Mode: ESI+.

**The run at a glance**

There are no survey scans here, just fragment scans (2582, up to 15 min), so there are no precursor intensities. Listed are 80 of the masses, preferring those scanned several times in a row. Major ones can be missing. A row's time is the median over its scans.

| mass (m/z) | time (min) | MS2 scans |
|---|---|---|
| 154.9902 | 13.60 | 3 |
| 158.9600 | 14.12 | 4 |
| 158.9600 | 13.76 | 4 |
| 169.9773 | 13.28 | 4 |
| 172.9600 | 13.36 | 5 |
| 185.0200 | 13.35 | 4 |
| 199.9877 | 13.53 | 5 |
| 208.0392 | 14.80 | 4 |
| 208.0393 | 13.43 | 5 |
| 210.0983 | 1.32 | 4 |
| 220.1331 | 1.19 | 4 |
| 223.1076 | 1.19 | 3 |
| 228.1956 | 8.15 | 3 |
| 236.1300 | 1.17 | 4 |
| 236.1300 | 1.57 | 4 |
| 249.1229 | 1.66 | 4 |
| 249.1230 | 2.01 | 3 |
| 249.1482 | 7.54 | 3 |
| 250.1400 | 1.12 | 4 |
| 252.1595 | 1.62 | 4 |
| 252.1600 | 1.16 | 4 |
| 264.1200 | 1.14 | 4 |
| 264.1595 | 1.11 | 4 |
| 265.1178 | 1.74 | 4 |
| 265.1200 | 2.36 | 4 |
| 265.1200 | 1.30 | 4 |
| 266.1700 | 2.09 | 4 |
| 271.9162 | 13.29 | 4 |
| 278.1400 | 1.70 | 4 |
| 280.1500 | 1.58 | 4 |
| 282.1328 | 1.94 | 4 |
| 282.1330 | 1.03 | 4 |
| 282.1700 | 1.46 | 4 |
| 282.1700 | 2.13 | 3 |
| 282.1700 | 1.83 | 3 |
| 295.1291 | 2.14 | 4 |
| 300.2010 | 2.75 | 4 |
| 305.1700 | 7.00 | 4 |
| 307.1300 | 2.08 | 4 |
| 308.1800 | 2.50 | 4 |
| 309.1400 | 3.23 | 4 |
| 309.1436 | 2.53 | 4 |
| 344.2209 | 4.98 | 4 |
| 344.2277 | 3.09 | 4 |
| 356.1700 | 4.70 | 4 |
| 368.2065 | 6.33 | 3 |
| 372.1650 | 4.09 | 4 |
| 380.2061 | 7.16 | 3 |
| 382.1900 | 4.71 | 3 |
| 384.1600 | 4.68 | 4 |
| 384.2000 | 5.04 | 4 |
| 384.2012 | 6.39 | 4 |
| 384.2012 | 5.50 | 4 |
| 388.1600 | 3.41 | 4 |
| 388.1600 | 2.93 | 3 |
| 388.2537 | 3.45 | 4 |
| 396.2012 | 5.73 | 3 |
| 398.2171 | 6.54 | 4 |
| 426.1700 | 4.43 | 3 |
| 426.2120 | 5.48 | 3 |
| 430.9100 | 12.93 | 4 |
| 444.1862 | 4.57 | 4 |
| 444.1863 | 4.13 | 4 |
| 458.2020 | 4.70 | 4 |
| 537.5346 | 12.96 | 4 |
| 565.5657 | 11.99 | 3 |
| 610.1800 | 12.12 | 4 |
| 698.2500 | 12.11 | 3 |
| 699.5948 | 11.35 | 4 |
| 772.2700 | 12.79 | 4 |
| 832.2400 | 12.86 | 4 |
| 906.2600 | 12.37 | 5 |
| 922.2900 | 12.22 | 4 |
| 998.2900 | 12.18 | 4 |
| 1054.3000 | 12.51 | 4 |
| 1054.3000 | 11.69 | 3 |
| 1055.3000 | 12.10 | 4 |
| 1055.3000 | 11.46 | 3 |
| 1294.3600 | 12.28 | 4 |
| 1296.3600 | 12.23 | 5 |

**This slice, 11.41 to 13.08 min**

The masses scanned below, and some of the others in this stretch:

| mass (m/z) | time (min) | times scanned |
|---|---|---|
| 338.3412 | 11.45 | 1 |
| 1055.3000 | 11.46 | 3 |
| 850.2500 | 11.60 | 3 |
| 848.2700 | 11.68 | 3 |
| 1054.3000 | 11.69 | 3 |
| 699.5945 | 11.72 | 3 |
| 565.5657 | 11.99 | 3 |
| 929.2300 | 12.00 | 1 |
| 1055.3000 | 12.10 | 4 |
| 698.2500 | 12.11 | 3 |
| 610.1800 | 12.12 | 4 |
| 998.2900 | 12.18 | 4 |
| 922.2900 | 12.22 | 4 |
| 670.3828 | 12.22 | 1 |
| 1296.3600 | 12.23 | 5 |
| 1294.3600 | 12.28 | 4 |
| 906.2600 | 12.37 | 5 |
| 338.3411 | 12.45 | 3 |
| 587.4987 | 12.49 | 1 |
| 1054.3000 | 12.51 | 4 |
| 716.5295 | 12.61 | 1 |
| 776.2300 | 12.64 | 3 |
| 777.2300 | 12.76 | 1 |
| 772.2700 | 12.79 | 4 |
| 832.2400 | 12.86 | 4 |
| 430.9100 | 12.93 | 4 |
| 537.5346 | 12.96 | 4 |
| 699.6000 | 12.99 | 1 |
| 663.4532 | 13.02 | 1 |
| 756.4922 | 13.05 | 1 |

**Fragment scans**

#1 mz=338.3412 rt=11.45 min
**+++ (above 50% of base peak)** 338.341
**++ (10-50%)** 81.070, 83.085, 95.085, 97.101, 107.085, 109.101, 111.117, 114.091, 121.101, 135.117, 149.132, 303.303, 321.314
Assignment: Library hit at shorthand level: FA 22:1 amide | C22H43NO | [M+H]+.
Assigned peaks:
- 81.070 C6H9+
- 83.085 C6H11+
- 95.085 C7H11+
- 97.101 C7H13+
- 107.085 C8H11+
- 109.101 C8H13+
- 111.117 C8H15+
- 114.091 C6H12NO+
- 121.101 C9H13+
- 135.117 C10H15+
- 149.132 C11H17+
- 303.303 C22H39+ loss of H2O + NH3
- 321.314 C22H41O+ loss of NH3
- 338.341 precursor

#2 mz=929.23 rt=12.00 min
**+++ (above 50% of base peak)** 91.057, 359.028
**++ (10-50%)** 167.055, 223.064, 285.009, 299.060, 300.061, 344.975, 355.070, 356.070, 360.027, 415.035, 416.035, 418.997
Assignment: Reads as siloxane background ion. (p = 0.95)

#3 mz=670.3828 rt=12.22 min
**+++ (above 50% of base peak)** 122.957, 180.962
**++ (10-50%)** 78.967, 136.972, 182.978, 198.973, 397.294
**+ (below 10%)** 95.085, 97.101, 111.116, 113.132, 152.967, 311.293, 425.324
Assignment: Low-mass fragments fit 113.132 C8H17+, 95.085 C7H11+. No confident formula. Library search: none.

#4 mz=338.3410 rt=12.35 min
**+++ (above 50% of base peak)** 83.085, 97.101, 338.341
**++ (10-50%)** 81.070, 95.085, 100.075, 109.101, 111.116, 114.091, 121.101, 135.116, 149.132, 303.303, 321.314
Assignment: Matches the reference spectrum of FA 22:1 amide: C22H43NO, ion [M+H]+.
Assigned peaks:
- 81.070 C6H9+
- 83.085 C6H11+
- 95.085 C7H11+
- 97.101 C7H13+
- 100.075 C5H10NO+
- 109.101 C8H13+
- 111.116 C8H15+
- 114.091 C6H12NO+
- 121.101 C9H13+
- 135.116 C10H15+
- 149.132 C11H17+
- 303.303 C22H39+ loss of H2O + NH3
- 321.314 C22H41O+ loss of NH3
- 338.341 precursor

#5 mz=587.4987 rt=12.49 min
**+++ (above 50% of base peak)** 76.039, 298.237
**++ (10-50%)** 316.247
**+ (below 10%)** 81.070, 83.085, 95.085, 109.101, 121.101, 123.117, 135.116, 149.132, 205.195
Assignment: Low-mass fragments fit 135.116 C10H15+, 123.117 C9H15+, 121.101 C9H13+, 109.101 C8H13+, 95.085 C7H11+, 81.070 C6H9+, 76.039 C2H6NO2+. No confident formula. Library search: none.

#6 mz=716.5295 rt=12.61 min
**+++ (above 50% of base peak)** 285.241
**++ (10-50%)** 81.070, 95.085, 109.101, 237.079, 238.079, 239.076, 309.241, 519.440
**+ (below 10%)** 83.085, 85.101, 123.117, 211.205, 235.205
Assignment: Formula only (level 4): ion C39H74NO10+; adduct uncertain.
Assigned peaks:
- 81.070 C6H9+
- 83.085 C6H11+
- 85.101 C6H13+
- 95.085 C7H11+
- 109.101 C8H13+
- 123.117 C9H15+
- 211.205 C14H27O+
- 235.205 C16H27O+
- 237.079 C15H11NO2+•
- 239.076 C8H15O8+
- 285.241 C17H33O3+
- 309.241 C19H33O3+
- 519.440 C33H59O4+ loss of C6H15NO6

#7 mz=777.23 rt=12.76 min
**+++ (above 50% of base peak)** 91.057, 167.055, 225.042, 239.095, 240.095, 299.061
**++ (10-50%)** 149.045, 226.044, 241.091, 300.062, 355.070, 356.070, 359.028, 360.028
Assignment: Reads as siloxane background ion. (p = 0.95)

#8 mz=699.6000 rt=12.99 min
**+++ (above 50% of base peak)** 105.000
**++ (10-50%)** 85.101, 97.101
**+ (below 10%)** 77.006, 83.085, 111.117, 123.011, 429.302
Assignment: Low-mass fragments fit 111.117 C8H15+, 97.101 C7H13+, 85.101 C6H13+, 83.085 C6H11+. No confident formula. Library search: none.

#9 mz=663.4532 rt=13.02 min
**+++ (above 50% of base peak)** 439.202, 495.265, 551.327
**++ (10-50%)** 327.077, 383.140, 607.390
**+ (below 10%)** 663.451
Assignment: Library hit: Tris(2,4-di-tert-butylphenyl)phosphate; C42H63O4P; [M+H]+; CC(C)(C)c1ccc(OP(=O)(Oc2ccc(C(C)(C)C)cc2C(C)(C)C)Oc2ccc(C(C)(C)C)cc2C(C)(C)C)c(C(C)(C)C)c1. Class: Organic acids and derivatives > Organic phosphoric acids and derivatives.
Assigned peaks:
- 383.140 C22H24O4P+
- 439.202 C26H32O4P+
- 495.265 C30H40O4P+ loss of C12H24
- 551.327 C34H48O4P+ loss of C8H16
- 607.390 C38H56O4P+ loss of C4H8
- 663.451 precursor

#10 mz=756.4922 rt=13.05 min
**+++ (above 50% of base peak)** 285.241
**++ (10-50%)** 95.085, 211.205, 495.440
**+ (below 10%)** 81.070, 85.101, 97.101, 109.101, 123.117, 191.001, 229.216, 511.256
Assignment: Lipid: SQDG 14:0_14:0 (C37H70O12S, [M+NH4]+).
Assigned peaks:
- 81.070 C6H9+
- 85.101 C6H13+
- 95.085 C7H11+
- 97.101 C7H13+
- 109.101 C8H13+
- 123.117 C9H15+
- 191.001 C6H7O5S+
- 211.205 C14H27O+
- 229.216 C14H29O2+
- 285.241 C17H33O3+
- 495.440 C31H59O4+
- 511.256 C23H43O10S+

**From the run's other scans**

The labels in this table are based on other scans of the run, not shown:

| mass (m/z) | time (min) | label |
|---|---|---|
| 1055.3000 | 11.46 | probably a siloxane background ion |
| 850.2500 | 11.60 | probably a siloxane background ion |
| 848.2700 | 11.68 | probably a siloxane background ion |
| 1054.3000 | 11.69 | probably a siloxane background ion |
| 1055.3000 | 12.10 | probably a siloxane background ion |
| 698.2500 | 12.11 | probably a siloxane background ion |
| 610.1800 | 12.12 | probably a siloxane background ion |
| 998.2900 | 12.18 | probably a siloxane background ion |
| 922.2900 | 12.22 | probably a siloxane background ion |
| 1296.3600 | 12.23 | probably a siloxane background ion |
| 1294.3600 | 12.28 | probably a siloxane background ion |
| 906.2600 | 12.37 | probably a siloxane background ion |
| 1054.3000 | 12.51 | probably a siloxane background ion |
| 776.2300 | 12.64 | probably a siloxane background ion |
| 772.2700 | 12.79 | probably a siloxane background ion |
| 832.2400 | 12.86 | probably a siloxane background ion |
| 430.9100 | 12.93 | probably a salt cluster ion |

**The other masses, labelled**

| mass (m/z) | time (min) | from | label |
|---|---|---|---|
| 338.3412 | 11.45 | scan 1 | putatively FA 22:1 amide, C22H43NO [M+H]+, usually a lab contaminant |
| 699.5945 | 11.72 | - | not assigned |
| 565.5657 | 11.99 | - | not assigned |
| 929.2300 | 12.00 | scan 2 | probably a siloxane background ion |
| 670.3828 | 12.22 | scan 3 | not assigned |
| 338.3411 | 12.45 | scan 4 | putatively FA 22:1 amide, C22H43NO [M+H]+, usually a lab contaminant |
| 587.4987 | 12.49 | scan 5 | not assigned |
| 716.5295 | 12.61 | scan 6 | C39H74NO10+ |
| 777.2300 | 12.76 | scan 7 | probably a siloxane background ion |
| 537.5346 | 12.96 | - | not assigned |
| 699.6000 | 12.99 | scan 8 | not assigned |
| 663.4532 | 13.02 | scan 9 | putatively Tris(2,4-di-tert-butylphenyl)phosphate, C42H63O4P [M+H]+, usually a lab contaminant |
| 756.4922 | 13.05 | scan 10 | SQDG 14:0_14:0, C37H70O12S [M+NH4]+ |